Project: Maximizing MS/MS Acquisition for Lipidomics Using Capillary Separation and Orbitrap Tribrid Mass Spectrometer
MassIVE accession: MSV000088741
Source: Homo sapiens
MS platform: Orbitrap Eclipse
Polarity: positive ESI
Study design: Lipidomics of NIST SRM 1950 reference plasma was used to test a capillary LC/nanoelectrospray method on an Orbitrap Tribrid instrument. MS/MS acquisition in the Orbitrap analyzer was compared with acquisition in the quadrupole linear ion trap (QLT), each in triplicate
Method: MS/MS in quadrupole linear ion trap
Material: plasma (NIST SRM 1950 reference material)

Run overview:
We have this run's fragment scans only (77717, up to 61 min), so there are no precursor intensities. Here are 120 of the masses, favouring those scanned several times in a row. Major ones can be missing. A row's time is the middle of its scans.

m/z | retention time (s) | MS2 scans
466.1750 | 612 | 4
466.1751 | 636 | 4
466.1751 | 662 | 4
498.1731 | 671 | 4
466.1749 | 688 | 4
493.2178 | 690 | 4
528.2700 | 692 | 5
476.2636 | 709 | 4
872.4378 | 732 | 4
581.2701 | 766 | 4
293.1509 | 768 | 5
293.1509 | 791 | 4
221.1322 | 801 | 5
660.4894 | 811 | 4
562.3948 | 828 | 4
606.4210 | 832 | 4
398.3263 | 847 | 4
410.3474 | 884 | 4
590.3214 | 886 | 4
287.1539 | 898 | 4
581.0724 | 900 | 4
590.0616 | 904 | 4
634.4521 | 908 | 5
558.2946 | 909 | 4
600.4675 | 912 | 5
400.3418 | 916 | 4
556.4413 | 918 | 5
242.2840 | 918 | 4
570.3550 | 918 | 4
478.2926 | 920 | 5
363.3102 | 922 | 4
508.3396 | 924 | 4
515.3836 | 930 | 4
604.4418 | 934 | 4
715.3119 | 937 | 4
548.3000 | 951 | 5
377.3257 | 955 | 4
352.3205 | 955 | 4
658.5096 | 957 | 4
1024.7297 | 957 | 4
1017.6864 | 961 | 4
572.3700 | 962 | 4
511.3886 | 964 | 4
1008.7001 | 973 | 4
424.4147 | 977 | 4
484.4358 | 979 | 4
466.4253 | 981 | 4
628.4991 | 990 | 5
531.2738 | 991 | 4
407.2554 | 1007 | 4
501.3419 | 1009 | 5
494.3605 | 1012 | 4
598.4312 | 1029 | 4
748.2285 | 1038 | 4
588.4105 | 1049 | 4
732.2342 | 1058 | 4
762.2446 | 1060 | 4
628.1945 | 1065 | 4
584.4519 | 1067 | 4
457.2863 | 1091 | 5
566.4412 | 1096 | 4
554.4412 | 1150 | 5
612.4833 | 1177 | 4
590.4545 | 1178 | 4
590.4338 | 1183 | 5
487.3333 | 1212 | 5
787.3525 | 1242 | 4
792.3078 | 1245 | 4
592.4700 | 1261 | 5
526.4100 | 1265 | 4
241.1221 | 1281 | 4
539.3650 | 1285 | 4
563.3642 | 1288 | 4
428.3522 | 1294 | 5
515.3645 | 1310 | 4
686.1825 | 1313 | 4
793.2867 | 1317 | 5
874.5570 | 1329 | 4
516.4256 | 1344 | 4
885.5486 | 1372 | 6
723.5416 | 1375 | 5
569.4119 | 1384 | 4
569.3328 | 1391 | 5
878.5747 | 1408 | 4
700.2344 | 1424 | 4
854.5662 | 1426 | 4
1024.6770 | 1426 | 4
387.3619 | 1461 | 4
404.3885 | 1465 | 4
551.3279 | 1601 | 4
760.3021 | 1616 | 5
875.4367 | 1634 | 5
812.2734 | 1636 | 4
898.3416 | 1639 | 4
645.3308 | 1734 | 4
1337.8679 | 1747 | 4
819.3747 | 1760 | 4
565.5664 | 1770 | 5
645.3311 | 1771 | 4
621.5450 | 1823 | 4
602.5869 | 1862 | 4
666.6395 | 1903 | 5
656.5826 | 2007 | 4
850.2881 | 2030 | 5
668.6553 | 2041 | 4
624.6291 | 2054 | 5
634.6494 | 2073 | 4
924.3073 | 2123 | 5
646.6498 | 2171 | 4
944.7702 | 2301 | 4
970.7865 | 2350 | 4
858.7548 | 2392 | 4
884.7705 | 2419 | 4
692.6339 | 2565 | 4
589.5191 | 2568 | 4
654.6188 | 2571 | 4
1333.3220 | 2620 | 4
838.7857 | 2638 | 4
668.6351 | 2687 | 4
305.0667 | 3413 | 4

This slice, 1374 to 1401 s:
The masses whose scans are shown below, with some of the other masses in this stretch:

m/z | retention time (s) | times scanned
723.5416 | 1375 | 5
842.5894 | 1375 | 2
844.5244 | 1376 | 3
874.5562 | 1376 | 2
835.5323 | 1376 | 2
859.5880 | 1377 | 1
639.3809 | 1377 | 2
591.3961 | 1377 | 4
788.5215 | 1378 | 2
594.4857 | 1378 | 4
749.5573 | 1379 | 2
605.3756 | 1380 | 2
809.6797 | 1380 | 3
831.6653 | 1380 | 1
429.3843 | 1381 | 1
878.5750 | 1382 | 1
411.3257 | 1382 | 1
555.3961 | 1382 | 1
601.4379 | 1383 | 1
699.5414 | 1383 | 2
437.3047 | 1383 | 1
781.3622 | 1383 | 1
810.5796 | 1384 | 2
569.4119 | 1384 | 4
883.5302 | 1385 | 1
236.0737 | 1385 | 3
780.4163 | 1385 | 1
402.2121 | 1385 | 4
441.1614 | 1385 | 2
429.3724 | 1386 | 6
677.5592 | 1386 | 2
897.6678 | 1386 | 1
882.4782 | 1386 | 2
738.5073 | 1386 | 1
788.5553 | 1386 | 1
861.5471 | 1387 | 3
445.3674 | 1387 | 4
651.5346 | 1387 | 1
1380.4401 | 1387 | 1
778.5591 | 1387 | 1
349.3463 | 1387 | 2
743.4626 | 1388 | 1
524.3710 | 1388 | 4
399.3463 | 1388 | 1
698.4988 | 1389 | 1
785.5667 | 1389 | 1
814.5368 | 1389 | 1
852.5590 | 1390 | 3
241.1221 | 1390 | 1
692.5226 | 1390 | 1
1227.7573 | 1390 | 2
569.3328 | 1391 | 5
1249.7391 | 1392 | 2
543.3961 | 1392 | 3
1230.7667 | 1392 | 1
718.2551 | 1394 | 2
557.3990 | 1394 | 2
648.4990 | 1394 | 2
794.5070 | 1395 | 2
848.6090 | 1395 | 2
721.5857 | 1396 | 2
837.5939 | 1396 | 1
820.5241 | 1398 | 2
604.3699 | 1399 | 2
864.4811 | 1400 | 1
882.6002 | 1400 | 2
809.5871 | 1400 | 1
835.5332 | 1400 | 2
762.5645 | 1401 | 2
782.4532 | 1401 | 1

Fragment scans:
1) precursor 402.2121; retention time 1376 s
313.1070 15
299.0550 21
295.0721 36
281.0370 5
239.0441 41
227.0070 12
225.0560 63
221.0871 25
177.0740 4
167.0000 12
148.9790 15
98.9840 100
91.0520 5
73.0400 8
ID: Tentative composition C19H32NO8+. This scan alone may not settle the call. Some main peaks are unassigned, so the spectrum may be mixed.

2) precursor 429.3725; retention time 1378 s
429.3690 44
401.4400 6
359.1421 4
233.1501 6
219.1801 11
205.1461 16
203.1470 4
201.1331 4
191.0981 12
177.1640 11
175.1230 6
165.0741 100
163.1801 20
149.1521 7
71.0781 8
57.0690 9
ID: The ion is C29H49O2+. This scan alone may not settle the call. Some main peaks are unassigned, so the spectrum may be mixed.

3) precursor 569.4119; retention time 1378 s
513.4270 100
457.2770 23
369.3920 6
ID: C36H58O3P+; most likely C36H57O3P as [M+H]+. No structure assigned.

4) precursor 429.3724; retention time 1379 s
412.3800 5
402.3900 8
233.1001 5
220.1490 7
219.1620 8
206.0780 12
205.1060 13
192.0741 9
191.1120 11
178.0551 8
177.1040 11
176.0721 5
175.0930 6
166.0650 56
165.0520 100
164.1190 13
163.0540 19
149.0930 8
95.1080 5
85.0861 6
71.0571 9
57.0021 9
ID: The ion is C29H49O2+. This scan alone may not settle the call. Some main peaks are unassigned, so the spectrum may be mixed.

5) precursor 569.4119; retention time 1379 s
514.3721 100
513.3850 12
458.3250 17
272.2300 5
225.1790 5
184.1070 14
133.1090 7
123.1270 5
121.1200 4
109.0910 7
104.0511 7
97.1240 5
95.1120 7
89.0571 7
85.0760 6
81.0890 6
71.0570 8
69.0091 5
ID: Tentative composition C36H58O3P+. This scan alone may not settle the call.
Structure candidates for C36H57O3P [M+H]+, most likely first:
17% CCCCC(CC)COp1oc2c(C(C)(C)C)cc(C(C)(C)C)cc2c2cc(C(C)(C)C)cc(C(C)(C)C)c2o1
3% CCCCC(CC)COp1oc2c(C(C)(C)C)cc(CC(C)C)cc2c2cc(CC(C)C)cc(C(C)(C)C)c2o1
80% none of these

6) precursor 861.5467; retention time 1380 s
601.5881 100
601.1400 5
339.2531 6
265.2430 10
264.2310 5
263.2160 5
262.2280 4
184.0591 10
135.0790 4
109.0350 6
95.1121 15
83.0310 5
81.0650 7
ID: C45H82O13P+; most likely C45H81O13P as [M+H]+. No structure assigned. Class: Glycerophospholipids. This scan alone may not settle the call.
Fragment ions:
601.5881 = C41H77O2+
339.2531 = C20H35O4+

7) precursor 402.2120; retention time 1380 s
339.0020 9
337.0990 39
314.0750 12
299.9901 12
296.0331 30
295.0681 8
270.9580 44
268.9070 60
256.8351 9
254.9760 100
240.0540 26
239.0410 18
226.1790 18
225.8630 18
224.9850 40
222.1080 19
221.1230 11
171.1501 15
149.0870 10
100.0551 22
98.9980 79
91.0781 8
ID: Reads as siloxane background ion. This scan alone may not settle the call.

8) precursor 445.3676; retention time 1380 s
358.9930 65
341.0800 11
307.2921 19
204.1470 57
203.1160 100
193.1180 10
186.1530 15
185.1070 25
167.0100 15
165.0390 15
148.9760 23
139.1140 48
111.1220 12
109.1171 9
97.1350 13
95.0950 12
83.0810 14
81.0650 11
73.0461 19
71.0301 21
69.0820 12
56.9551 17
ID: Reads as siloxane background ion. This scan alone may not settle the call.

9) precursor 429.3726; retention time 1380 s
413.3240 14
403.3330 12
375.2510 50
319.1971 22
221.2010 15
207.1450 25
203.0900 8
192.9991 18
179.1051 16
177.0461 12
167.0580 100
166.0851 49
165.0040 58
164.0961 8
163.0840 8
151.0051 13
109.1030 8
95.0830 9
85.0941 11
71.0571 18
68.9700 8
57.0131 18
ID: The ion is C29H49O2+. This scan alone may not settle the call. Some main peaks are unassigned, so the spectrum may be mixed.

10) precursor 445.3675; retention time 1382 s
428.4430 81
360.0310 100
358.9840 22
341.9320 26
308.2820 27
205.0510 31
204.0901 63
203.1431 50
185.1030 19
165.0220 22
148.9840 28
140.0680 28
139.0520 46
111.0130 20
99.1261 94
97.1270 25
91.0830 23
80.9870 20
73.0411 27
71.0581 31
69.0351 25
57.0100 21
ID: Reads as siloxane background ion. This scan alone may not settle the call.

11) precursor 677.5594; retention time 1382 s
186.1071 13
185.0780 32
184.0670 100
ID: The ion is C37H78N2O6P+. This scan alone may not settle the call. Some main peaks are unassigned, so the spectrum may be mixed.

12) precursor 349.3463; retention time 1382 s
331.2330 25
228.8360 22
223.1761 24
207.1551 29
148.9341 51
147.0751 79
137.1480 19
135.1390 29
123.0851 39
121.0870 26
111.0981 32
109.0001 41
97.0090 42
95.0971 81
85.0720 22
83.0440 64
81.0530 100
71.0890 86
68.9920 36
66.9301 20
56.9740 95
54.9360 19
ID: The ion is C24H45O+. This scan alone may not settle the call. Some main peaks are unassigned, so the spectrum may be mixed.

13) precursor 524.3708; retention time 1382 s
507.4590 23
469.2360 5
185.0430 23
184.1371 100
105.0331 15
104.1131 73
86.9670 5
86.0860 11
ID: The ion is C26H55NO7P+. This scan alone may not settle the call.

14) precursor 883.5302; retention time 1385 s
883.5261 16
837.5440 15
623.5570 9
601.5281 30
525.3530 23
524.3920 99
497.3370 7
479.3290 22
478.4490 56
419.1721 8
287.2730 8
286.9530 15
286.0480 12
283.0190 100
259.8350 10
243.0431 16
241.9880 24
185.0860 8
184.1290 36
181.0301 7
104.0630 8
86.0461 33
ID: Comes out with scan 6, and together they fit one molecule, C45H81O13P, as [M+H]+ there and [M+Na]+ here. Probably PI 36:3, C45H81O13P, as [M+Na]+.
Fragment ions:
883.5261 = C45H81NaO13P+ precursor
479.3290 = C35H43O+
287.2730 = C21H35+
283.0190 = C6H13NaO9P+

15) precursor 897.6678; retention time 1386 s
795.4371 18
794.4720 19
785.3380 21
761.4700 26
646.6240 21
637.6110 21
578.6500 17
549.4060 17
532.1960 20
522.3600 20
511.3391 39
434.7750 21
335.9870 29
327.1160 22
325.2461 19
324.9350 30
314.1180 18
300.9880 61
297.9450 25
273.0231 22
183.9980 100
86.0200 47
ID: Tentative composition C48H95N2NaO9P+. This ion alone may not settle the call.

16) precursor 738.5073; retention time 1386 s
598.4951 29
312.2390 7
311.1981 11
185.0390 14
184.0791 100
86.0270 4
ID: The ion is C41H73NO8P+. This scan alone may not settle the call. Some main peaks are unassigned, so the spectrum may be mixed.

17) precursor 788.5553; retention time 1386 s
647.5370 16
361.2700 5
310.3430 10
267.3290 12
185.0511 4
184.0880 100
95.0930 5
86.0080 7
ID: Tentatively the lipid PC O-38:7;O (C46H80NO8P, [M+H-H2O]+). This scan alone may not settle the call.
Fragment ions:
647.5370 = C44H71O3+

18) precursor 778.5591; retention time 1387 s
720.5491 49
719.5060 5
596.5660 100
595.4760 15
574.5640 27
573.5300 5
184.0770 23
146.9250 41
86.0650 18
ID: Probably PS 35:0, C41H80NO10P, as [M+H]+.
Fragment ions:
720.5491 = C39H79NO8P+ (C2H2O2 lost)

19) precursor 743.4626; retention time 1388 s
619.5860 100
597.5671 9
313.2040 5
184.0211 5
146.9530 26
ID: The ion is C41H69NaO8P+. This ion alone may not settle the call. Some main peaks are unassigned, so the spectrum may be mixed.

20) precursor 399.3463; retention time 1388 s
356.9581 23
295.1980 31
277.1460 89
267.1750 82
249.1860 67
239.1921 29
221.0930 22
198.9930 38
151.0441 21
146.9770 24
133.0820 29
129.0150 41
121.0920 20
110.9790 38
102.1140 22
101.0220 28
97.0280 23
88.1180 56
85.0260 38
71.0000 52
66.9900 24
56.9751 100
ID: No annotation.

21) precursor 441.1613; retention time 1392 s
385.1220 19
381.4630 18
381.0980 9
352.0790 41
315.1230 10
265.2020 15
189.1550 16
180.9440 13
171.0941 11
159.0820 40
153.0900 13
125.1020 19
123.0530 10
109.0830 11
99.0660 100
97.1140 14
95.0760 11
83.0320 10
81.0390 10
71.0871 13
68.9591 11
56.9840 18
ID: No confident match or formula.

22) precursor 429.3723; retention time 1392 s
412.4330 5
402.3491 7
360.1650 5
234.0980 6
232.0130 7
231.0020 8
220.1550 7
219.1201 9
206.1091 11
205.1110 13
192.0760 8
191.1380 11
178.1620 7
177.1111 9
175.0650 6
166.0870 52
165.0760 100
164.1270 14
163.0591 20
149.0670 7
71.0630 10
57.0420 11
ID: Tentative composition C29H49O2+. This scan alone may not settle the call. Some main peaks are unassigned, so the spectrum may be mixed.

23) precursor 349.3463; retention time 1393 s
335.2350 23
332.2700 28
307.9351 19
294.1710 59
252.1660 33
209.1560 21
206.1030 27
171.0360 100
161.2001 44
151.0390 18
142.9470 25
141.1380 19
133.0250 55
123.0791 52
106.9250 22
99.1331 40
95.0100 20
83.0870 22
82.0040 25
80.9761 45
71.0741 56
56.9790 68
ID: The ion is C24H45O+. This scan alone may not settle the call. Some main peaks are unassigned, so the spectrum may be mixed.

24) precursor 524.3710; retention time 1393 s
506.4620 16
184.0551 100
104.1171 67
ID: The ion is C26H55NO7P+. This scan alone may not settle the call. Some main peaks are unassigned, so the spectrum may be mixed.

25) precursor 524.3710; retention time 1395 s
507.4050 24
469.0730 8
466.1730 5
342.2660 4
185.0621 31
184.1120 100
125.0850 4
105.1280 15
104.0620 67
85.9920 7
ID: Tentative composition C26H55NO7P+. Class: Glycerophospholipids.
Fragment ions:
184.1120 = C13H14N+

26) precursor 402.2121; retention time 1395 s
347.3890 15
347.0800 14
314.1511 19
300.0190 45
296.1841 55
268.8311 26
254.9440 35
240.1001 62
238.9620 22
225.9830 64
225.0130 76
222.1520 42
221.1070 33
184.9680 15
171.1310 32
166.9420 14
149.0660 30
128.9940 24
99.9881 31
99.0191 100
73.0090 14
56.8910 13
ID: Tentative composition C19H32NO8+. Some main peaks are unassigned, so the spectrum may be mixed.

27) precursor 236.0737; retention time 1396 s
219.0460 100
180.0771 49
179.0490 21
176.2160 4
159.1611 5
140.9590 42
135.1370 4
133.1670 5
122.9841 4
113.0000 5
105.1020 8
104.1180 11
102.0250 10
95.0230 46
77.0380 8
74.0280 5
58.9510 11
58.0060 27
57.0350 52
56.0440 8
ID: Mass differences fit NH3 to 219.0460.

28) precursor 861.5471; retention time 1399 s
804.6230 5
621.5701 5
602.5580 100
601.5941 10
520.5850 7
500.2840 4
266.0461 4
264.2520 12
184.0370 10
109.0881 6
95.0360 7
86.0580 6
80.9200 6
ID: This mass peaks at the same time as that of scan 14, and together they fit one molecule, C45H81O13P, as [M+Na]+ there and [M+H]+ here. That would make the ion C45H82O13P+.

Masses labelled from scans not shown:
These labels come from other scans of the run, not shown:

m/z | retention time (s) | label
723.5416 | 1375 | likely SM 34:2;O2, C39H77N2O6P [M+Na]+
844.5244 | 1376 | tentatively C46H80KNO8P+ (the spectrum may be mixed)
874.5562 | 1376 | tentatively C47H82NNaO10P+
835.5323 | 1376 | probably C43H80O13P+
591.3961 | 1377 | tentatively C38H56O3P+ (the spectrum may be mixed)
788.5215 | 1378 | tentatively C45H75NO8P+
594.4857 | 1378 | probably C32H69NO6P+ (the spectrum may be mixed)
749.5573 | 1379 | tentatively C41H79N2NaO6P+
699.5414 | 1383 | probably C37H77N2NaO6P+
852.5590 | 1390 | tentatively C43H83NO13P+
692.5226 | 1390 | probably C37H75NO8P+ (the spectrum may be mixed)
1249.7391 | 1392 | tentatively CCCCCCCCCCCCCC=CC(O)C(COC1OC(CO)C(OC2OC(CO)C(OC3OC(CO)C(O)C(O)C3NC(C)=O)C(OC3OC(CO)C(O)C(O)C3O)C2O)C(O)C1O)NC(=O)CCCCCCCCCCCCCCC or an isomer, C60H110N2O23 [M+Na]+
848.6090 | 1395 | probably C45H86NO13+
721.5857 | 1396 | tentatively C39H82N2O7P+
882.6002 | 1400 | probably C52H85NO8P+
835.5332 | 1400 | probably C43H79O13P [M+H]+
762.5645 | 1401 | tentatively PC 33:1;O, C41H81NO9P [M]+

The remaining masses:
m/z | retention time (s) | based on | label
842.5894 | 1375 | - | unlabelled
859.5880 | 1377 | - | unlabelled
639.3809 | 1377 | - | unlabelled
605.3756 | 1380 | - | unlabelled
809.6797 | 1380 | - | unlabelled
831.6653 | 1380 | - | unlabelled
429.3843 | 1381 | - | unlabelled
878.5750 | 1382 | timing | probably [M+NH4]+ of the molecule that gives 883.5302 (likely PI 36:3)
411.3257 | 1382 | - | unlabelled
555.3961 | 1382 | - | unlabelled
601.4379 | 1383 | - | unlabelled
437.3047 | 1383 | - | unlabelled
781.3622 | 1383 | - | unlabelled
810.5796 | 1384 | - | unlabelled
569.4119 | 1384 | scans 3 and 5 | probably C36H57O3P [M+H]+
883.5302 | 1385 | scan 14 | likely PI 36:3, C45H81O13P [M+Na]+
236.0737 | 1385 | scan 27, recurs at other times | unlabelled (perhaps background, or a peak's tail)
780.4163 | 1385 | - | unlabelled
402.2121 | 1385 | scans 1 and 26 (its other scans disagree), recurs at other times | tentatively C19H32NO8+ (the spectrum may be mixed) (perhaps background, or a peak's tail)
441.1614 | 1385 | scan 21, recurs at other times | unlabelled (perhaps background, or a peak's tail)
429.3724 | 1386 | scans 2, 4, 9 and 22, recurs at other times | probably C29H49O2+ (the spectrum may be mixed) (perhaps background, or a peak's tail)
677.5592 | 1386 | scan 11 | probably C37H78N2O6P+ (the spectrum may be mixed)
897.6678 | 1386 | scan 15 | tentatively C48H95N2NaO9P+
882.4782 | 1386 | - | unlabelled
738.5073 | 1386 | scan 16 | probably C41H73NO8P+ (the spectrum may be mixed)
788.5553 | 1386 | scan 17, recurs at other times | tentatively PC O-38:7;O, C46H80NO8P [M+H-H2O]+ (perhaps background, or a peak's tail)
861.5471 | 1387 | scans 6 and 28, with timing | probably [M+H]+ of the molecule that gives 883.5302 (likely PI 36:3)
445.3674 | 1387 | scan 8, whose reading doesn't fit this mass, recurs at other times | unlabelled (perhaps background, or a peak's tail)
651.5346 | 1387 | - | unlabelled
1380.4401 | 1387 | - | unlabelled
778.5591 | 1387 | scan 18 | likely PS 35:0, C41H80NO10P [M+H]+
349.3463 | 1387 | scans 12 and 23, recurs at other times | probably C24H45O+ (the spectrum may be mixed) (perhaps background, or a peak's tail)
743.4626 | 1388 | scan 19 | probably C41H69NaO8P+ (the spectrum may be mixed)
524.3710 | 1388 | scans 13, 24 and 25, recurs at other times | probably C26H55NO7P+ (perhaps background, or a peak's tail)
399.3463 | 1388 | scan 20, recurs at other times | unlabelled (perhaps background, or a peak's tail)
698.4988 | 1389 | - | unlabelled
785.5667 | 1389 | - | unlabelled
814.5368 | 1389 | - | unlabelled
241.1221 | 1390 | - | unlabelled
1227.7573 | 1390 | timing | probably [M+H]+ of the molecule that gives 1249.7391 (C60H110N2O23)
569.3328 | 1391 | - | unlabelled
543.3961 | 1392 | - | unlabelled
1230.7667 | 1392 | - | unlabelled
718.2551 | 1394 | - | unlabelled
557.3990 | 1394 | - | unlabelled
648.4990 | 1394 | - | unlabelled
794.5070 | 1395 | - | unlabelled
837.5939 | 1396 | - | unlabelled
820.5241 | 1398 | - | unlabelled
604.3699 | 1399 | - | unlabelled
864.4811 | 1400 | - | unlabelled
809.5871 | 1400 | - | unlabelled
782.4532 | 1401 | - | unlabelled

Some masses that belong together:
- At 1385 s, 3 masses probably come from one molecule, likely PI 36:3 (C45H81O13P): 883.5302 [M+Na]+, 861.5471 [M+H]+ and 878.5750 [M+NH4]+.
- At 1392 s, 2 masses probably come from one molecule, tentatively CCCCCCCCCCCCCC=CC(O)C(COC1OC(CO)C(OC2OC(CO)C(OC3OC(CO)C(O)C(O)C3NC(C)=O)C(OC3OC(CO)C(O)C(O)C3O)C2O)C(O)C1O)NC(=O)CCCCCCCCCCCCCCC or an isomer (C60H110N2O23): 1249.7391 [M+Na]+ and 1227.7573 [M+H]+.